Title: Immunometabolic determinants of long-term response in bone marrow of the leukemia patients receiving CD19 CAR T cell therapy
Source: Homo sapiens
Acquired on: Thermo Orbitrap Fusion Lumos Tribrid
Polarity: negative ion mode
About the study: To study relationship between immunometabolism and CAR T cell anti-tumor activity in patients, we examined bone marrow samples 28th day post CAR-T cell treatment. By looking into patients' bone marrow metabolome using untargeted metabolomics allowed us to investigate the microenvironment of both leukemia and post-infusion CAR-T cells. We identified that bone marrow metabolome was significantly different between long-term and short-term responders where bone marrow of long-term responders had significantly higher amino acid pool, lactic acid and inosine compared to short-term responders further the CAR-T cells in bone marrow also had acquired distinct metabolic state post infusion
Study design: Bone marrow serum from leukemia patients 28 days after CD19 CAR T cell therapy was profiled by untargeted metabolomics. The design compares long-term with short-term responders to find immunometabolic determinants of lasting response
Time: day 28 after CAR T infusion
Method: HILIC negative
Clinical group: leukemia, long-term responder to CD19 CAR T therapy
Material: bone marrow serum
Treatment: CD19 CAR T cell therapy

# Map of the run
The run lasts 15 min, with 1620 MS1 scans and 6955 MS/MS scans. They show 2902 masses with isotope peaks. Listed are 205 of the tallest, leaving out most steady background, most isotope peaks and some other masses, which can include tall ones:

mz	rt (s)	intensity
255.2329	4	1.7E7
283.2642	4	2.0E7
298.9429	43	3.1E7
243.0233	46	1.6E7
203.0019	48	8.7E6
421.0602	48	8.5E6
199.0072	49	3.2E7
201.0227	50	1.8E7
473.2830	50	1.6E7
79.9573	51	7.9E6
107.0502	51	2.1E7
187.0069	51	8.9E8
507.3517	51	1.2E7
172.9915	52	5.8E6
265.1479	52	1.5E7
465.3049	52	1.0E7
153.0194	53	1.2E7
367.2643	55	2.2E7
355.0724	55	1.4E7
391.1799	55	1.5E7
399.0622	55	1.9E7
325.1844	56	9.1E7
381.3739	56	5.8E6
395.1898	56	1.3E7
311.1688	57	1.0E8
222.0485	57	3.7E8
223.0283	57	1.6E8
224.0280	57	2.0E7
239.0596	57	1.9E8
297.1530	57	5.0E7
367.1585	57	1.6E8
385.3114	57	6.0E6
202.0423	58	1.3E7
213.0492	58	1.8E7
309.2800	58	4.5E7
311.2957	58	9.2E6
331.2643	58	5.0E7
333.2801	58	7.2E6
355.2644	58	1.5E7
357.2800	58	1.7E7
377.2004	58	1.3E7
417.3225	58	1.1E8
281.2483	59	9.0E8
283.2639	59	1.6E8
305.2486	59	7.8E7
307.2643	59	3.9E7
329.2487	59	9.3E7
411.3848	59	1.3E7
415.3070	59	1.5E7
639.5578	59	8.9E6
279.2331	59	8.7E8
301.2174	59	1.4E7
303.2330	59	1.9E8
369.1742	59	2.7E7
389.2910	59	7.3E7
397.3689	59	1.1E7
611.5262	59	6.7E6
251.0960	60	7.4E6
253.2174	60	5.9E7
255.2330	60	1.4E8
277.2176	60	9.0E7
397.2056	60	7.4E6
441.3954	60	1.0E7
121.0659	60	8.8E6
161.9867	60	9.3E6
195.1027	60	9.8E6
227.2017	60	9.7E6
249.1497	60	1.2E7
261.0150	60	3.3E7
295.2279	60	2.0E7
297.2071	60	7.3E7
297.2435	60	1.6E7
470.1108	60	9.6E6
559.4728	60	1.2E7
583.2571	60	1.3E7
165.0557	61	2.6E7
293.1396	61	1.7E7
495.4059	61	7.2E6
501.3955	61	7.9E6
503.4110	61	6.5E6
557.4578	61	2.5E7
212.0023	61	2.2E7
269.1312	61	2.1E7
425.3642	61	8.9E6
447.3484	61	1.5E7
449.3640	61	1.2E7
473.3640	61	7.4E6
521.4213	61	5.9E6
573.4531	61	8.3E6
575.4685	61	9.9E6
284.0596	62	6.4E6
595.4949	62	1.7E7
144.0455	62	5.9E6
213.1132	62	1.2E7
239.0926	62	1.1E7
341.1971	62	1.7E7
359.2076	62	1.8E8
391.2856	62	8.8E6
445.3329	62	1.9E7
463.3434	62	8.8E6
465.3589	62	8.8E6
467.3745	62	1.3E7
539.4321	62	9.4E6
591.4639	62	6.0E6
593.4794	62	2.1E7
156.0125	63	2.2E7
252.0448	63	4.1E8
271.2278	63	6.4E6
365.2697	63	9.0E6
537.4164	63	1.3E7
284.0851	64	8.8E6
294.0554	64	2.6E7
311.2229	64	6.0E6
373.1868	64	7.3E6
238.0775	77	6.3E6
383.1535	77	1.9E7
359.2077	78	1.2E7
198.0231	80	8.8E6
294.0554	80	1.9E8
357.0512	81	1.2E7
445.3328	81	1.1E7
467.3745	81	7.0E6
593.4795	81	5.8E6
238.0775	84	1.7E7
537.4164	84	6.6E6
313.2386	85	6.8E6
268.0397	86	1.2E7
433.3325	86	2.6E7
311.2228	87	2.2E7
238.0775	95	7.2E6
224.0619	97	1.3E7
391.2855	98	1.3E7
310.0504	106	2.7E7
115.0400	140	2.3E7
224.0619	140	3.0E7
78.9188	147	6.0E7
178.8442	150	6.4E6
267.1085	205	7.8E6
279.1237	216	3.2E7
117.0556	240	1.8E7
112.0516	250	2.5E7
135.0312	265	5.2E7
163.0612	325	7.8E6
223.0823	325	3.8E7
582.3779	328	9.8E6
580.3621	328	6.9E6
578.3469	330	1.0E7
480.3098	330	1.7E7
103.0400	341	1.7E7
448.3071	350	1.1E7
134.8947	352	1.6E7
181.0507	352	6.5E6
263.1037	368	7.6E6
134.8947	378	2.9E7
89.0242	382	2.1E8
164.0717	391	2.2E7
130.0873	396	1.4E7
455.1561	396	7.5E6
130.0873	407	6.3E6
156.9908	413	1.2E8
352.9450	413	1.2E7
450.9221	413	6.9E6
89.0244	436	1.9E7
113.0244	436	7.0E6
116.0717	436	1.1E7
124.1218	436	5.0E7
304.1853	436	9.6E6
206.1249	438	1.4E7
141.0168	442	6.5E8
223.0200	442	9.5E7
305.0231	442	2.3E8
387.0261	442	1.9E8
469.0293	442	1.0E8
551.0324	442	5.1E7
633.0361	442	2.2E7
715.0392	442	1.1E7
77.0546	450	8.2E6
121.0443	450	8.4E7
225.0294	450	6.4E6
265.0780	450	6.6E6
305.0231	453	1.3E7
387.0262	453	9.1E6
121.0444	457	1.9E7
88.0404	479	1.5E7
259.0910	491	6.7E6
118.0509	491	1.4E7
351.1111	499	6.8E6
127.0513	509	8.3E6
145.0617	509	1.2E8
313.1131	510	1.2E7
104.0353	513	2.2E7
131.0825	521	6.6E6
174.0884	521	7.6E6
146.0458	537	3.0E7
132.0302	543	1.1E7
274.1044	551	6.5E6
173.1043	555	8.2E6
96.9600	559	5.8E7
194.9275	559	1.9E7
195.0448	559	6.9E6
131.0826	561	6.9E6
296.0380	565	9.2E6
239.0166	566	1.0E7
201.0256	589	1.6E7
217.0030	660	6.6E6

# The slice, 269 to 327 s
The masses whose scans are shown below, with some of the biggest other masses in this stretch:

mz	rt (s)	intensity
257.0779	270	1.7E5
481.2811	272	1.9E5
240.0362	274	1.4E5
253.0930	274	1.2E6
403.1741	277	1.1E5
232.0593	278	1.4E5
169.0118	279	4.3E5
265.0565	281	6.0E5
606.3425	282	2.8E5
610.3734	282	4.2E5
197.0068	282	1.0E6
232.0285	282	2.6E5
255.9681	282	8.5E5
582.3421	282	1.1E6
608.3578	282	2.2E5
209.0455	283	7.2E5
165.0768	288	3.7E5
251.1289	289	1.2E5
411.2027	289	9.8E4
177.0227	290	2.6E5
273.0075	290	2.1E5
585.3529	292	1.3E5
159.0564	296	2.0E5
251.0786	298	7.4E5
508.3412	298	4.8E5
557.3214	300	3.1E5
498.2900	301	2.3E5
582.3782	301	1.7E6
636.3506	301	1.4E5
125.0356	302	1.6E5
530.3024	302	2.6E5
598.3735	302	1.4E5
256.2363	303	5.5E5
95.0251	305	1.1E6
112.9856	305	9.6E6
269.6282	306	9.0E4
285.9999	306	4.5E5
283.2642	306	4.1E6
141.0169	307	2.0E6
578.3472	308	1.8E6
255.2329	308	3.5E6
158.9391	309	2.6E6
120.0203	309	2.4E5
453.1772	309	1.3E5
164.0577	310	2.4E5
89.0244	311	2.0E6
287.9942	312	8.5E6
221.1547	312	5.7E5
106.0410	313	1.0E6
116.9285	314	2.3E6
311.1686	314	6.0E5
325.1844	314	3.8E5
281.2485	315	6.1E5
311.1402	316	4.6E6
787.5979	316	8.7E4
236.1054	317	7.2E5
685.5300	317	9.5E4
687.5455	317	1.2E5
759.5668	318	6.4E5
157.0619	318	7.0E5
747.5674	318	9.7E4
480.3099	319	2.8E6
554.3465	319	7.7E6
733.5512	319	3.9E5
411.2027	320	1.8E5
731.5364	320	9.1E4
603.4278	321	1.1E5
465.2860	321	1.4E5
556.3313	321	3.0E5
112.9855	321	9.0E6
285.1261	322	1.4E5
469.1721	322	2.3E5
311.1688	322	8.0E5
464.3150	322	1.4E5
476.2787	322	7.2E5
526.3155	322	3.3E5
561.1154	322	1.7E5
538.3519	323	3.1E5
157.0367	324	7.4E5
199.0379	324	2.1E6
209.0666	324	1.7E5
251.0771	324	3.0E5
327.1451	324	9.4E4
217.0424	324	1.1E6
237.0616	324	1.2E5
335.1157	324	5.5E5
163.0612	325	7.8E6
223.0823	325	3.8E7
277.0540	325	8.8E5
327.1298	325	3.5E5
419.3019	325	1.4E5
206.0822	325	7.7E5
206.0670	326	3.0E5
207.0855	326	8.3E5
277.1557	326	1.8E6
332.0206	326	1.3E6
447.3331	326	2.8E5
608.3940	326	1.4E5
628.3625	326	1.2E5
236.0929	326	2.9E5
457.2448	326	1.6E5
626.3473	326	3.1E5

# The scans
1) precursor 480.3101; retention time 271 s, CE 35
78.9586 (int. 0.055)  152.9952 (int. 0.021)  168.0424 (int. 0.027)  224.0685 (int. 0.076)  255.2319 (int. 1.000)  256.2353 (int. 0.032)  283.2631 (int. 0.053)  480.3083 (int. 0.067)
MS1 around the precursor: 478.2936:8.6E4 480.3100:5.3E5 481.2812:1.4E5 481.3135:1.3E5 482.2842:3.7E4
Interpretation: Ion formula C23H47NO7P-; adduct and structure open.
Assigned peaks: m/z 78.9586 O3P-; m/z 224.0685 C7H15NO5P-; m/z 255.2319 C16H31O2-; m/z 283.2631 C18H35O2-; m/z 480.3083 C23H47NO7P- (precursor)

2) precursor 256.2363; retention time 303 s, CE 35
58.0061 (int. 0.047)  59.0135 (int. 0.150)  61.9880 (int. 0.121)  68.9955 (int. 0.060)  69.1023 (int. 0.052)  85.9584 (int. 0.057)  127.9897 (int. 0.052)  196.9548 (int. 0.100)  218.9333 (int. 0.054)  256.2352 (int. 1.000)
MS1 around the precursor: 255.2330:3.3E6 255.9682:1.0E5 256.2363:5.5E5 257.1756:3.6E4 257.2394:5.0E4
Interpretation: Ion formula C16H31O2-; adduct and structure open. What was isolated is the M+1 isotope of that ion.

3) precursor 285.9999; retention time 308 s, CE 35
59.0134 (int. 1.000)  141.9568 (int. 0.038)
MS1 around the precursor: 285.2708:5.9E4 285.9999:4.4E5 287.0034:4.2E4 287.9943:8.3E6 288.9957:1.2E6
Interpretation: Small ions: 59.0134 C2H3O2-. Candidate ion formulas, none certain: C6H10ClN3O6P- 0.12; C5H10N3O7P2- 0.08. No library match.

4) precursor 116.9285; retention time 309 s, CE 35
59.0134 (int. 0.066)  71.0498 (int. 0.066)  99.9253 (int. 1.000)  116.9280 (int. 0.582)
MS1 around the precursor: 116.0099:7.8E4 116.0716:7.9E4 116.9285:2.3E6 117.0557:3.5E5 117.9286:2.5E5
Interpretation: No confident formula. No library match.

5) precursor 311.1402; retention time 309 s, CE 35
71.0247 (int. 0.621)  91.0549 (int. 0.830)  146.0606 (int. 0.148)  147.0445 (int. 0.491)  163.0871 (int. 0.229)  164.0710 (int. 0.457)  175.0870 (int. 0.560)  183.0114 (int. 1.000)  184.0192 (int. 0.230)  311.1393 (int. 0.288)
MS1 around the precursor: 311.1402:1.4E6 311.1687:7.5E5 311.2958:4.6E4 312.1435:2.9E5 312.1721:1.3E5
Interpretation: Ion formula C18H19N2O3-; adduct and structure open. Class: Carboxylic acids and derivatives.
Assigned peaks: m/z 71.0247 C2H3N2O-; m/z 91.0549 C7H7-; m/z 146.0606 C9H8NO-; m/z 147.0445 C9H7O2-; m/z 163.0871 C9H11N2O-; m/z 164.0710 C9H10NO2-; m/z 175.0870 C10H11N2O-; m/z 311.1393 C18H19N2O3- (precursor)

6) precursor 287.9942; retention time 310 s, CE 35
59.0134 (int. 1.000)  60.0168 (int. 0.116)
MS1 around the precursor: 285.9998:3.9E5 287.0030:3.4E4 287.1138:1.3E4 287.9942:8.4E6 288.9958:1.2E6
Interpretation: Small ions: 59.0134 C2H3O2-. Candidate ion formulas, none certain: C8H8N3O5P2- 0.32. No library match.

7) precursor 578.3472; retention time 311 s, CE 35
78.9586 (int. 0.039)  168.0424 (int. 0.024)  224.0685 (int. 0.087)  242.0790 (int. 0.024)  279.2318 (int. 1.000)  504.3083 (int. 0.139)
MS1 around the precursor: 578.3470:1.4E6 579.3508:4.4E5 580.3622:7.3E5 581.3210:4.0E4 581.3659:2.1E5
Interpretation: Probably LPC 18:2, C26H50NO7P, as [M+CH3COO]-.
Assigned peaks: m/z 224.0685 C7H15NO5P-; m/z 279.2318 C18H31O2-; m/z 504.3083 C25H47NO7P-

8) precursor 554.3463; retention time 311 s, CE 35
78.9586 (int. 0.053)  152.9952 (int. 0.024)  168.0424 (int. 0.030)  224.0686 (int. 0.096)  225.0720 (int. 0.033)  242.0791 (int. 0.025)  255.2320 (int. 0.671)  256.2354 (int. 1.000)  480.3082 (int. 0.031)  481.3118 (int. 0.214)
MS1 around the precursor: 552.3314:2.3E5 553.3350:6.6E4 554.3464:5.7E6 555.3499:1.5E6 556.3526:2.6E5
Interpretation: Ion formula C26H53NO9P-; adduct and structure open. Some main peaks are unassigned, so the spectrum may be mixed.

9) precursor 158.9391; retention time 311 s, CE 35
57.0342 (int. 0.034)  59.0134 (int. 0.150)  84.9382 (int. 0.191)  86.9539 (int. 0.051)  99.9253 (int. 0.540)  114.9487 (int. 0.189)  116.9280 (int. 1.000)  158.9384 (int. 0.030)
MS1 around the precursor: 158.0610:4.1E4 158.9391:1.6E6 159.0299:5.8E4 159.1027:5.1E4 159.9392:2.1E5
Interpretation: Likely inorganic or metal-containing ion.

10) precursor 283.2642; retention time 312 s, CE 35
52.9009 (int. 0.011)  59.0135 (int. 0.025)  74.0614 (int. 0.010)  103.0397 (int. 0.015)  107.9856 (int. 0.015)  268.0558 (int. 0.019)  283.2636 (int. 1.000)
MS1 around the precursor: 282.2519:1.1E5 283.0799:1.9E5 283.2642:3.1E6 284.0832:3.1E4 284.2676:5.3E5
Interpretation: Ion formula C18H35O2-; adduct and structure open. Possibly formed in the source.

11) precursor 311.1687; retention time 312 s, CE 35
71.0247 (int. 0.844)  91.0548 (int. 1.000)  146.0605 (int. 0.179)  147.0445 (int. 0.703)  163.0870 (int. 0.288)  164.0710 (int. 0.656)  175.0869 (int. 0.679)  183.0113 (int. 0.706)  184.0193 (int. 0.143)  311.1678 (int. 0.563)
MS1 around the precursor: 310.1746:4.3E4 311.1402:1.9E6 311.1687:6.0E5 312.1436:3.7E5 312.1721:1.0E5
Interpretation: Likely formula C17H28O3S ([M-H]-, ion C17H27O3S-). A better scan would help confirm this. The spectrum may be mixed.
Assigned peaks: m/z 91.0548 C7H7-; m/z 147.0445 C9H7O2-; m/z 183.0113 C8H7O3S-; m/z 184.0193 C8H8O3S-•; m/z 311.1678 C17H27O3S- (precursor)
Candidates for C17H28O3S [M-H]-, with the chance of each: 4-undecan-3-ylbenzenesulfonic acid, CCCCCCCCC(CC)c1ccc(S(=O)(=O)O)cc1, p=0.12; 4-undecan-6-ylbenzenesulfonic acid, CCCCCC(CCCCC)c1ccc(S(=O)(=O)O)cc1, p=0.10; C11-LAS, CCCCCCC(CCCC)c1ccc(S(=O)(=O)O)cc1, p=0.06; 4-undecan-2-ylbenzenesulfonic acid, CCCCCCCCCC(C)c1ccc(S(=O)(=O)O)cc1, p=0.06; not listed, p=0.66

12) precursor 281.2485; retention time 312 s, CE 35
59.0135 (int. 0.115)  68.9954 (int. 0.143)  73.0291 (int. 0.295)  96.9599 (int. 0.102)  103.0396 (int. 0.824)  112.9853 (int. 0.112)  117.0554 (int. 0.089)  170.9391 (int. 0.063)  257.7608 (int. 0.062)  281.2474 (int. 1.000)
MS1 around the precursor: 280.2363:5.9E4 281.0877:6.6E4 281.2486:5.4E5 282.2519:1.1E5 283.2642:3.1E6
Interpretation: Tentative composition C18H33O2-. This spectrum alone may not be enough to confirm it.

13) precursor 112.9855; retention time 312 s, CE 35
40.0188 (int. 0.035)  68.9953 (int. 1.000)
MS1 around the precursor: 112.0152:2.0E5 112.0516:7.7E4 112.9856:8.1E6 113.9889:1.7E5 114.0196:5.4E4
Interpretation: Tentatively Trifluoroacetic acid, O=C(O)C(F)(F)F or a related isomer (C2HF3O2, [M-H]-).
Assigned peaks: m/z 68.9953 CF3-
Candidates for C2HF3O2 [M-H]-, with the chance of each: Trifluoroacetic acid, O=C(O)C(F)(F)F, p=0.49; not listed, p=0.51

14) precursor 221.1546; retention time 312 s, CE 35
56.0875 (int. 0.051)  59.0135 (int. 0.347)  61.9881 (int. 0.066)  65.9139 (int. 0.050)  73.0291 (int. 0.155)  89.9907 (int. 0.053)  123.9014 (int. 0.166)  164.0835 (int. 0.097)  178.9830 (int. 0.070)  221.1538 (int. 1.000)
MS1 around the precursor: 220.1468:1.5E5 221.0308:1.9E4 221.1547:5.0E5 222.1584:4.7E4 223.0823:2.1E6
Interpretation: Ion formula C14H21O2-; adduct and structure open. A better scan would help confirm this.
Assigned peaks: m/z 59.0135 C2H3O2-; m/z 73.0291 C3H5O2-; m/z 164.0835 C10H12O2-•; m/z 221.1538 C14H21O2- (precursor)

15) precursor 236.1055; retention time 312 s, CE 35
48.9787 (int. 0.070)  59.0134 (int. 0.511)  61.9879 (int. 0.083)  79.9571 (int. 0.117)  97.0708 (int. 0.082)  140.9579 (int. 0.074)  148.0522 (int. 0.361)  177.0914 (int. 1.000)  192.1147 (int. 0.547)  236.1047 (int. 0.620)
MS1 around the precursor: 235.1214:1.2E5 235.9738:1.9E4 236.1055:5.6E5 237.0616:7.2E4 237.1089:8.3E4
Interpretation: Mass differences fit CO2 to 192.1147. Small ions: 59.0134 C2H3O2-. Candidate ion formulas, none certain: C9H19NO4P- 0.12. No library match.

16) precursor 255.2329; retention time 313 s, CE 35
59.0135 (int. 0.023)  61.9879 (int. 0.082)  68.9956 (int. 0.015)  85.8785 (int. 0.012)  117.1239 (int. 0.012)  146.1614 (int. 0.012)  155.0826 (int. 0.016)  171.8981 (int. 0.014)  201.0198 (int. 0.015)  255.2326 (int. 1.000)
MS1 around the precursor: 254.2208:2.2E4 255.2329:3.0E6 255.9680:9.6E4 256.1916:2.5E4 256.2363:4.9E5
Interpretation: Tentative composition C16H31O2-. Possibly formed in the source.

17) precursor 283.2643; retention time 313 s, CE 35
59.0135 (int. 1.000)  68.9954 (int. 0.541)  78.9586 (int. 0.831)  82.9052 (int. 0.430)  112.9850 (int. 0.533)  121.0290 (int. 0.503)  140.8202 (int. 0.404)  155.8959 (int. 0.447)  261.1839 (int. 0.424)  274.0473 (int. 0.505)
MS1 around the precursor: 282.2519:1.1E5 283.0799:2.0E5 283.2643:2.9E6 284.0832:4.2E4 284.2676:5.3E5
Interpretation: Ion formula C18H35O2-; adduct and structure open. Possibly formed in the source. Some main peaks are unassigned, so the spectrum may be mixed.

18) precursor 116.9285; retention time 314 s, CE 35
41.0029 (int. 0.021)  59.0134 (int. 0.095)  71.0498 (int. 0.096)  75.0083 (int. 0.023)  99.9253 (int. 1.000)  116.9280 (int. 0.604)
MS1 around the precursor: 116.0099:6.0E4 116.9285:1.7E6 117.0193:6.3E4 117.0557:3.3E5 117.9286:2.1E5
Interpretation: No confident formula. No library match.

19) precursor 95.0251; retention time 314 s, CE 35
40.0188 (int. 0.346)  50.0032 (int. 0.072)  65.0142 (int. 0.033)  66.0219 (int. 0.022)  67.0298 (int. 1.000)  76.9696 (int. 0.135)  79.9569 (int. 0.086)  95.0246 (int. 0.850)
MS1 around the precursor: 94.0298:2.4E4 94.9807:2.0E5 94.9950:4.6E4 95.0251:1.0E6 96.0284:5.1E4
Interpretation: Likely formula C4H4N2O ([M-H]-, ion C4H3N2O-).
Assigned peaks: m/z 40.0188 C2H2N-; m/z 50.0032 C3N-; m/z 67.0298 C3H3N2-; m/z 95.0246 C4H3N2O- (precursor)
Candidates for C4H4N2O [M-H]-, with the chance of each: 1H-imidazole-5-carbaldehyde, O=Cc1cnc[nH]1, p=0.24; 2-Hydroxypyrazine, O=c1cncc[nH]1, p=0.03; not listed, p=0.73

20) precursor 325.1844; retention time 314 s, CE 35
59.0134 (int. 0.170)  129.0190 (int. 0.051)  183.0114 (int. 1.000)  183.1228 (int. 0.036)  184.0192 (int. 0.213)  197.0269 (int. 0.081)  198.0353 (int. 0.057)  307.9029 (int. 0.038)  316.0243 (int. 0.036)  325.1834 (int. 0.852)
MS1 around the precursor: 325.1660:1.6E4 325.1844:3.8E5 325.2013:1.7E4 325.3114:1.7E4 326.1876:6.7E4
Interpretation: Tentatively 4-dodecan-6-ylbenzenesulfonic acid, CCCCCCC(CCCCC)c1ccc(S(=O)(=O)O)cc1 or a related isomer (C18H30O3S, [M-H]-). Class: Benzene and substituted derivatives.
Assigned peaks: m/z 59.0134 C2H3O2-; m/z 183.0114 C8H7O3S-; m/z 184.0192 C8H8O3S-•; m/z 197.0269 C9H9O3S-; m/z 325.1834 C18H29O3S- (precursor)

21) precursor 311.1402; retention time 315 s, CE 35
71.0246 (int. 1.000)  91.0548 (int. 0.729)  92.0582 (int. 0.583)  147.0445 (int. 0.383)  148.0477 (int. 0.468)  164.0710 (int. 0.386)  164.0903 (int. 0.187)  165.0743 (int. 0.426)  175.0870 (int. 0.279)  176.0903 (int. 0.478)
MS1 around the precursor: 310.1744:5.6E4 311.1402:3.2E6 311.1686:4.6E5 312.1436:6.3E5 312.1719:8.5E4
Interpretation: Phe-Phe, NC(Cc1ccccc1)C(=O)NC(Cc1ccccc1)C(=O)O or a close isomer (C18H20N2O3, [M-H]-).
Assigned peaks: m/z 71.0246 C2H3N2O-; m/z 91.0548 C7H7-; m/z 147.0445 C9H7O2-; m/z 164.0710 C9H10NO2-; m/z 175.0870 C10H11N2O-
Candidates for C18H20N2O3 [M-H]-, with the chance of each: Phe-Phe, NC(Cc1ccccc1)C(=O)NC(Cc1ccccc1)C(=O)O, p=0.49; not listed, p=0.51

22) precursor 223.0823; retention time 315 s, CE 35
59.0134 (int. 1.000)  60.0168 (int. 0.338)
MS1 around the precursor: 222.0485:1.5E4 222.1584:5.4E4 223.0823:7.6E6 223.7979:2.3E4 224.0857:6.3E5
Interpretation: Tentative composition C8H15O7-.
Assigned peaks: m/z 59.0134 C2H3O2-

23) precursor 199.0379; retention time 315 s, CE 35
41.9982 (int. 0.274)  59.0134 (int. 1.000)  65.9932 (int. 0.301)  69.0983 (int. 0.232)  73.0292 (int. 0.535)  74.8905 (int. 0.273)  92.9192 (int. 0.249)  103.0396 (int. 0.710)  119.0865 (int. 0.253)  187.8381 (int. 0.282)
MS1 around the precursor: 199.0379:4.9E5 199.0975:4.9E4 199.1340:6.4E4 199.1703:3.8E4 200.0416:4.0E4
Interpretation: Appears at about the same time as scan 22, and the two masses fit one molecule, C6H12O5, as [M+CH3COO]- there and [M+Cl]- here. Tentatively Rhamnose, CC(O)C(O)C(O)C(O)C=O or a related isomer (C6H12O5, [M+Cl]-).
Assigned peaks: m/z 59.0134 C2H3O2-; m/z 73.0292 C3H5O2-; m/z 103.0396 C4H7O3-

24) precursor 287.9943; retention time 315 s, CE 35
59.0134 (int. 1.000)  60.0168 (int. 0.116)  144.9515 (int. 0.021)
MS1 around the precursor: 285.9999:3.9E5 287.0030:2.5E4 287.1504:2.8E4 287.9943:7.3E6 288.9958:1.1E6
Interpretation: Small ions: 59.0134 C2H3O2-. Candidate ion formulas, none certain: C8H8N3O5P2- 0.25. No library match.

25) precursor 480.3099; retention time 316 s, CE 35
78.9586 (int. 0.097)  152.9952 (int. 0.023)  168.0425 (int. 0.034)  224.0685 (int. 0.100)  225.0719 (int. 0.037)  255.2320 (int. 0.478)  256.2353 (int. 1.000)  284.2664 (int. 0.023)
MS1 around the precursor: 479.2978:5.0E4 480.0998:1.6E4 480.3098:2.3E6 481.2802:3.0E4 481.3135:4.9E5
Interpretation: Ion formula C23H47NO7P-; adduct and structure open. Some main peaks are unassigned, so the spectrum may be mixed.

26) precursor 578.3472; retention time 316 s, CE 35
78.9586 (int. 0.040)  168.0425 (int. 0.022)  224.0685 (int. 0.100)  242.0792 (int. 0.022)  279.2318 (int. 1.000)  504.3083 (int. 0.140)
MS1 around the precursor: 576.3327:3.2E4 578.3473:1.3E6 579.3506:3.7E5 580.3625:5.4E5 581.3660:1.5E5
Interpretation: Probably LPC 18:2, C26H50NO7P, as [M+CH3COO]-.
Assigned peaks: m/z 78.9586 O3P-; m/z 224.0685 C7H15NO5P-; m/z 279.2318 C18H31O2-; m/z 504.3083 C25H47NO7P-

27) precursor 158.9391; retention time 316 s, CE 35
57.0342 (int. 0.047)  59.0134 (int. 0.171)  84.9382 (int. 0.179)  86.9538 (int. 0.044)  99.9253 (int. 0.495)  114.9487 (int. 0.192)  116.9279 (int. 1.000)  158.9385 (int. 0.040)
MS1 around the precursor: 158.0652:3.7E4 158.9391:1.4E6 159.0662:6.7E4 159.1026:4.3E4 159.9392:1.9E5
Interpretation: Likely inorganic or metal-containing ion.

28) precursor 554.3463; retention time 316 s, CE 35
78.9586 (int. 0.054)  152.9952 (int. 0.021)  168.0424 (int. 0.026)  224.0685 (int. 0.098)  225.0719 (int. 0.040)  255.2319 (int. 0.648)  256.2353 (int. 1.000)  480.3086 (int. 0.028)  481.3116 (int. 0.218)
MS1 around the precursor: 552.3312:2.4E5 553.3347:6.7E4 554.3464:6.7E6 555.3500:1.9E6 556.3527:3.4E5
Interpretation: Ion formula C26H53NO9P-; adduct and structure open. Some main peaks are unassigned, so the spectrum may be mixed.

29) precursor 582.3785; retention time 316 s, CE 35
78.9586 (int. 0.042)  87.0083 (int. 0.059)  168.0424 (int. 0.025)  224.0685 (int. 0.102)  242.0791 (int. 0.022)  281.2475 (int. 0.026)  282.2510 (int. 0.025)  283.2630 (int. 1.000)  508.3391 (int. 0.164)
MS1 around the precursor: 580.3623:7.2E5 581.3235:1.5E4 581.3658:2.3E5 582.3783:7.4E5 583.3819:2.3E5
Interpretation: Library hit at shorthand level: LPC 18:0 | C26H54NO7P | [M+CH3COO]-.
Assigned peaks: m/z 78.9586 O3P-; m/z 168.0424 C4H11NO4P-; m/z 224.0685 C7H15NO5P-; m/z 242.0791 C7H17NO6P-; m/z 283.2630 C18H35O2-

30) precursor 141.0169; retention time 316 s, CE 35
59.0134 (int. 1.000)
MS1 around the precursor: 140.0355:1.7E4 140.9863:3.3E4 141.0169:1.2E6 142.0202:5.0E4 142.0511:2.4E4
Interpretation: Likely formula C3H6O2 ([M-H+HCOONa]-, ion C4H6NaO4-). Another ion of the same compound would help confirm this.
Assigned peaks: m/z 59.0134 C2H3O2-

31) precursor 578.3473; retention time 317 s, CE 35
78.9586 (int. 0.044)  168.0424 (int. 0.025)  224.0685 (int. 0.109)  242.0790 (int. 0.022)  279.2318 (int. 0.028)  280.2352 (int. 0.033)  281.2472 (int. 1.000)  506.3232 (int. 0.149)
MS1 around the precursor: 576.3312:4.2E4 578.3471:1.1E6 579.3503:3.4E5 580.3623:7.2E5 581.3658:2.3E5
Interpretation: Tentatively the lipid PC 20:1;O (C28H54NO9P, [M-H]-).
Assigned peaks: m/z 78.9586 O3P-; m/z 224.0685 C7H15NO5P-; m/z 281.2472 C18H33O2-; m/z 506.3232 C25H49NO7P-

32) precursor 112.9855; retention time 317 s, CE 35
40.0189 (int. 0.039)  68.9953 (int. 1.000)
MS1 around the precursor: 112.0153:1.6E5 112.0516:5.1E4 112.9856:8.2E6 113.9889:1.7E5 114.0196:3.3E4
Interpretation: Tentatively Trifluoroacetic acid, O=C(O)C(F)(F)F or a related isomer (C2HF3O2, [M-H]-).
Assigned peaks: m/z 68.9953 CF3-
Candidates for C2HF3O2 [M-H]-, with the chance of each: Trifluoroacetic acid, O=C(O)C(F)(F)F, p=0.49; not listed, p=0.51

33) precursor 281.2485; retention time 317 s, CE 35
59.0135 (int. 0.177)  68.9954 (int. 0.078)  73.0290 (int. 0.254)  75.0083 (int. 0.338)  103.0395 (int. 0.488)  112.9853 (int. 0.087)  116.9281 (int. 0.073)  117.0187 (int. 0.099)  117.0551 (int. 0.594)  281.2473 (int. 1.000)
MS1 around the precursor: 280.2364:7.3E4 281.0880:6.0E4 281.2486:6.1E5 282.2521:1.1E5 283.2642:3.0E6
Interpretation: Tentative composition C18H33O2-. This spectrum alone may not be enough to confirm it.

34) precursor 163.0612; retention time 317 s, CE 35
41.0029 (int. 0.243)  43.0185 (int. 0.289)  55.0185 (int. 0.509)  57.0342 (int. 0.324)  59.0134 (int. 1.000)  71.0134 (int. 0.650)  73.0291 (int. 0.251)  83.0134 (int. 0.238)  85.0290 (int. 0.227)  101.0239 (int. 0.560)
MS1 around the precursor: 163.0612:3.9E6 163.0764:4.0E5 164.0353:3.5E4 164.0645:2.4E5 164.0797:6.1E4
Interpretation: Comes out with scan 23, and the two masses fit one molecule, C6H12O5, as [M+Cl]- there and [M-H]- here. So this ion is probably C6H11O5-.
Assigned peaks: m/z 41.0029 C2HO-; m/z 43.0185 C2H3O-; m/z 55.0185 C3H3O-; m/z 57.0342 C3H5O-; m/z 59.0134 C2H3O2-; m/z 71.0134 C3H3O2-; m/z 73.0291 C3H5O2-; m/z 83.0134 C4H3O2-; m/z 85.0290 C4H5O2-; m/z 101.0239 C4H5O3-

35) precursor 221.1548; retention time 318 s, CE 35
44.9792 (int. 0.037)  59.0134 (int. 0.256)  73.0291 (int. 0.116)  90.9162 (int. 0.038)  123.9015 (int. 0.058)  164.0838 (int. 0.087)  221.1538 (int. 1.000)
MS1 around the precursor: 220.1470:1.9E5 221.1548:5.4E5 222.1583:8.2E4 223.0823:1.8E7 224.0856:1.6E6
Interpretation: Likely formula C14H22O2 ([M-H]-, ion C14H21O2-). Class: Benzene and substituted derivatives.
Assigned peaks: m/z 59.0134 C2H3O2-; m/z 73.0291 C3H5O2-; m/z 164.0838 C10H12O2-•; m/z 221.1538 C14H21O2- (precursor)
Candidates for C14H22O2 [M-H]-, with the chance of each: 2,5-Di-tert-butylhydroquinone, CC(C)(C)c1cc(O)c(C(C)(C)C)cc1O, p=0.41; 2,6-Di-tert-butylhydroquinone, CC(C)(C)c1cc(O)cc(C(C)(C)C)c1O, p=0.28; 3,5-ditert-butylbenzene-1,2-diol, CC(C)(C)c1cc(O)c(O)c(C(C)(C)C)c1, p=0.03; not listed, p=0.28

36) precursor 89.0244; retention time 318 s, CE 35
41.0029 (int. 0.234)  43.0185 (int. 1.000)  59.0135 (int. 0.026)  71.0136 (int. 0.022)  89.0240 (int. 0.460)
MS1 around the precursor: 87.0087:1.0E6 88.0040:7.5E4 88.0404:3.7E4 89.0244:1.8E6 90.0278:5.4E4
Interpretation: Ion formula C3H5O3-; adduct and structure open. Possibly formed in the source.
Assigned peaks: m/z 41.0029 C2HO-; m/z 43.0185 C2H3O-; m/z 89.0240 C3H5O3- (precursor)

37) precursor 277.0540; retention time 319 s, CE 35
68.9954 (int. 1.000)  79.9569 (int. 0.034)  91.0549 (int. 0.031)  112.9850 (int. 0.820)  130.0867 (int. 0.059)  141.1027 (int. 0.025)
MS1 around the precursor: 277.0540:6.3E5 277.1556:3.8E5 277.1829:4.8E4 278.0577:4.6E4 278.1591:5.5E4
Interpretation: Appears at about the same time as scan 23, and together they fit one molecule, C6H12O5, as [M+Cl]- there and [M+CF3COO]- here. So this ion is probably C8H12F3O7-.
Assigned peaks: m/z 68.9954 CF3-; m/z 112.9850 C2F3O2-

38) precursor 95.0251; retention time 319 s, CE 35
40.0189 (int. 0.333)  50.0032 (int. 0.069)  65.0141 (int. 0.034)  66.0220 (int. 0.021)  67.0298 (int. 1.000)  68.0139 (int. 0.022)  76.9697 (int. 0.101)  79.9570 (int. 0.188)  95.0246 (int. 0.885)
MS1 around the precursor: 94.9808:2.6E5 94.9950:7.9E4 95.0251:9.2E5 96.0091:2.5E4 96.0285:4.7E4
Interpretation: Likely formula C4H4N2O ([M-H]-, ion C4H3N2O-).
Assigned peaks: m/z 40.0189 C2H2N-; m/z 50.0032 C3N-; m/z 67.0298 C3H3N2-; m/z 95.0246 C4H3N2O- (precursor)
Candidates for C4H4N2O [M-H]-, with the chance of each: 1H-imidazole-5-carbaldehyde, O=Cc1cnc[nH]1, p=0.24; 2-Hydroxypyrazine, O=c1cncc[nH]1, p=0.03; not listed, p=0.73

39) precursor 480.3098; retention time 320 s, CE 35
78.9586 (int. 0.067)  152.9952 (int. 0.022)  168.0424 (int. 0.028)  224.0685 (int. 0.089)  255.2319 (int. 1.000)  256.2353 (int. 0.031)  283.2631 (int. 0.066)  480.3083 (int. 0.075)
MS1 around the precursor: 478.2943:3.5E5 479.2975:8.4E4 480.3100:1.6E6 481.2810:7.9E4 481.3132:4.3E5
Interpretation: Ion formula C23H47NO7P-; adduct and structure open.
Assigned peaks: m/z 78.9586 O3P-; m/z 224.0685 C7H15NO5P-; m/z 255.2319 C16H31O2-; m/z 283.2631 C18H35O2-; m/z 480.3083 C23H47NO7P- (precursor)

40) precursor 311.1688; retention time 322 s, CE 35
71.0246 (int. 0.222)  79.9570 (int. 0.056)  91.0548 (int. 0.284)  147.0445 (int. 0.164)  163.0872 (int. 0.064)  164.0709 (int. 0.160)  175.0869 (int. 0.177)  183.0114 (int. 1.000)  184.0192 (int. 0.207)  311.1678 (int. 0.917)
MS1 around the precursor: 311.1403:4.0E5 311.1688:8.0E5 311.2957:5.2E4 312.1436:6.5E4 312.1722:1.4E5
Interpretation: Likely formula C17H28O3S ([M-H]-, ion C17H27O3S-). Class: Benzene and substituted derivatives.
Assigned peaks: m/z 91.0548 C7H7-; m/z 147.0445 C9H7O2-; m/z 183.0114 C8H7O3S-; m/z 184.0192 C8H8O3S-•; m/z 311.1678 C17H27O3S- (precursor)
Candidates for C17H28O3S [M-H]-, with the chance of each: 4-undecan-6-ylbenzenesulfonic acid, CCCCCC(CCCCC)c1ccc(S(=O)(=O)O)cc1, p=0.04; 4-undecan-2-ylbenzenesulfonic acid, CCCCCCCCCC(C)c1ccc(S(=O)(=O)O)cc1, p=0.04; 4-undecan-3-ylbenzenesulfonic acid, CCCCCCCCC(CC)c1ccc(S(=O)(=O)O)cc1, p=0.03; C11-LAS, CCCCCCC(CCCC)c1ccc(S(=O)(=O)O)cc1, p=0.03; not listed, p=0.86

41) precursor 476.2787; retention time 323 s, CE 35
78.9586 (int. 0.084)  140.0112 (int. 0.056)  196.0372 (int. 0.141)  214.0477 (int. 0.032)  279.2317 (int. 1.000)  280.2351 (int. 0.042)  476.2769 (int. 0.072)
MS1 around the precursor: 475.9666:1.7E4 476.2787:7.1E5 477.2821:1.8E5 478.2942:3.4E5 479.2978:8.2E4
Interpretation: lysophosphatidylethanolamine; LPE 18:2; C23H44NO7P; [M-H]-. Double-bond position and branching are not determined.
Assigned peaks: m/z 78.9586 O3P-; m/z 140.0112 C2H7NO4P-; m/z 196.0372 C5H11NO5P-; m/z 279.2317 C18H31O2-; m/z 476.2769 C23H43NO7P- (precursor)

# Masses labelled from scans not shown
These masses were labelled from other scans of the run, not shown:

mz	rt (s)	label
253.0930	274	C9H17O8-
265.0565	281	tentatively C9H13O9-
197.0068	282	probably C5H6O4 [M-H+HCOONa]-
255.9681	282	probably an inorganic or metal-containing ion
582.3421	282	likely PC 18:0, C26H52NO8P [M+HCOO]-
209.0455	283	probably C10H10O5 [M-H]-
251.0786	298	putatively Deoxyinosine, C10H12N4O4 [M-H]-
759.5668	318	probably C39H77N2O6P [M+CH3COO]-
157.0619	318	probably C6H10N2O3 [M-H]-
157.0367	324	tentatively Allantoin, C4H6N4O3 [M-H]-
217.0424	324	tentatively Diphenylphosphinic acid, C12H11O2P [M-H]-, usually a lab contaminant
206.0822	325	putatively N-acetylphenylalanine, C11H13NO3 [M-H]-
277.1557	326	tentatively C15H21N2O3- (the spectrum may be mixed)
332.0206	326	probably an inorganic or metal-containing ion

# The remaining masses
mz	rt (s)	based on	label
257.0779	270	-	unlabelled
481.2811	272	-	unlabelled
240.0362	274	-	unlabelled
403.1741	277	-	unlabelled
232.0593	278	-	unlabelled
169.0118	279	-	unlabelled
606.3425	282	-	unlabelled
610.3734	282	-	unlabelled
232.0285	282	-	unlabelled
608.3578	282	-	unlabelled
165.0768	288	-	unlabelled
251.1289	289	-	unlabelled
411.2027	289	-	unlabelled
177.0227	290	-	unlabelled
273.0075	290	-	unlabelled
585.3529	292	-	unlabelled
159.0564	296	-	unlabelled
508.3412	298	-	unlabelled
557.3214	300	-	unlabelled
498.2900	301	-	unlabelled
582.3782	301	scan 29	putatively LPC 18:0, C26H54NO7P [M+CH3COO]-
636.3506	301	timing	probably [M+CF3COO]- of the molecule that gives 582.3782 (putatively LPC 18:0)
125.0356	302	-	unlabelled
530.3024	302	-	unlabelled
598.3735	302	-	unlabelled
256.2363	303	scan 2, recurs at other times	perhaps an isotope peak of C16H31O2- (perhaps background, or a peak's tail)
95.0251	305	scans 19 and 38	probably C4H4N2O [M-H]-
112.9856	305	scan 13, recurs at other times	tentatively Trifluoroacetic acid or an isomer, C2HF3O2 [M-H]-, usually a lab contaminant (perhaps background, or a peak's tail)
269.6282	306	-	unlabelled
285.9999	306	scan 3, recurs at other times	unlabelled (perhaps background, or a peak's tail)
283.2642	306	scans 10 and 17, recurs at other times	probably C18H35O2- (perhaps background, or a peak's tail)
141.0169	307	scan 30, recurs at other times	probably C3H6O2 [M-H+HCOONa]- (perhaps background, or a peak's tail)
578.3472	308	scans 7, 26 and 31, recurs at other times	likely LPC 18:2, C26H50NO7P [M+CH3COO]- (perhaps background, or a peak's tail)
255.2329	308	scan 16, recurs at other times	tentatively C16H31O2- (perhaps background, or a peak's tail)
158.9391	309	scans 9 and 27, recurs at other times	probably an inorganic or metal-containing ion (perhaps background, or a peak's tail)
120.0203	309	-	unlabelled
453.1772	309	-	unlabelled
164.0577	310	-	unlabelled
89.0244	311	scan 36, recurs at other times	C3H5O3- (perhaps background, or a peak's tail)
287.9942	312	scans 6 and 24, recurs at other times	unlabelled (perhaps background, or a peak's tail)
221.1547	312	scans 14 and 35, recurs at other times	probably C14H22O2 [M-H]- (perhaps background, or a peak's tail)
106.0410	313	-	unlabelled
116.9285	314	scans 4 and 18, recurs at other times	unlabelled (perhaps background, or a peak's tail)
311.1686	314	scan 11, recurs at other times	probably C17H28O3S [M-H]- (the spectrum may be mixed) (perhaps background, or a peak's tail)
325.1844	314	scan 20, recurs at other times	tentatively 4-dodecan-6-ylbenzenesulfonic acid or an isomer, C18H30O3S [M-H]-, usually a lab contaminant (perhaps background, or a peak's tail)
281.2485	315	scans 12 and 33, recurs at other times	tentatively C18H33O2- (perhaps background, or a peak's tail)
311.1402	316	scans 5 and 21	Phe-Phe or an isomer, C18H20N2O3 [M-H]-
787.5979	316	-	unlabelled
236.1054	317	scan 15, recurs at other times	unlabelled (perhaps background, or a peak's tail)
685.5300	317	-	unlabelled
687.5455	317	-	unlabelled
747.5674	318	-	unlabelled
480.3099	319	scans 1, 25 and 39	C23H47NO7P-
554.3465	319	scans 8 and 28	probably C26H53NO9P- (the spectrum may be mixed)
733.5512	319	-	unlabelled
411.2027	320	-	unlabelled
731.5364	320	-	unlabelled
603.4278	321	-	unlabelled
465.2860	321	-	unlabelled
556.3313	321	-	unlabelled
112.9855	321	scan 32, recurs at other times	tentatively Trifluoroacetic acid or an isomer, C2HF3O2 [M-H]-, usually a lab contaminant (perhaps background, or a peak's tail)
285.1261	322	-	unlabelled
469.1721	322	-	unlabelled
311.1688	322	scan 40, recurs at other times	probably C17H28O3S [M-H]- (perhaps background, or a peak's tail)
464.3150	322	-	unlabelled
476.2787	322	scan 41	LPE 18:2, C23H44NO7P [M-H]-
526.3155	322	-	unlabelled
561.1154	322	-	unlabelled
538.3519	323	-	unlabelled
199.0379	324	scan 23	tentatively Rhamnose or an isomer, C6H12O5 [M+Cl]-
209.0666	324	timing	probably [M+HCOO]- of the molecule that gives 199.0379 (tentatively Rhamnose or an isomer)
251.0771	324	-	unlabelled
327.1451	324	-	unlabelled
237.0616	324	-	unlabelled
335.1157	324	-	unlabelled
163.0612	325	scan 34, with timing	probably [M-H]- of the molecule that gives 199.0379 (tentatively Rhamnose or an isomer)
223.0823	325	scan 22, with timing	probably [M+CH3COO]- of the molecule that gives 199.0379 (tentatively Rhamnose or an isomer)
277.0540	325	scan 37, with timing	probably [M+CF3COO]- of the molecule that gives 199.0379 (tentatively Rhamnose or an isomer)
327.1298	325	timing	probably [2M-H]- of the molecule that gives 199.0379 (tentatively Rhamnose or an isomer)
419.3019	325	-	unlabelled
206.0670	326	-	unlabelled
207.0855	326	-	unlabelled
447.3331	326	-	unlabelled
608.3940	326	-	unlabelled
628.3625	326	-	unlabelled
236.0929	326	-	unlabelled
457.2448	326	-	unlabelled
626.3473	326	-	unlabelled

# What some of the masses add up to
- At 301 s, 2 masses probably come from one molecule, putatively LPC 18:0 (C26H54NO7P): 582.3782 [M+CH3COO]- and 636.3506 [M+CF3COO]-.
- At 324 s, 6 masses probably come from one molecule, tentatively Rhamnose or an isomer (C6H12O5): 199.0379 [M+Cl]-, 163.0612 [M-H]-, 209.0666 [M+HCOO]-, 223.0823 [M+CH3COO]-, 277.0540 [M+CF3COO]- and 327.1298 [2M-H]-.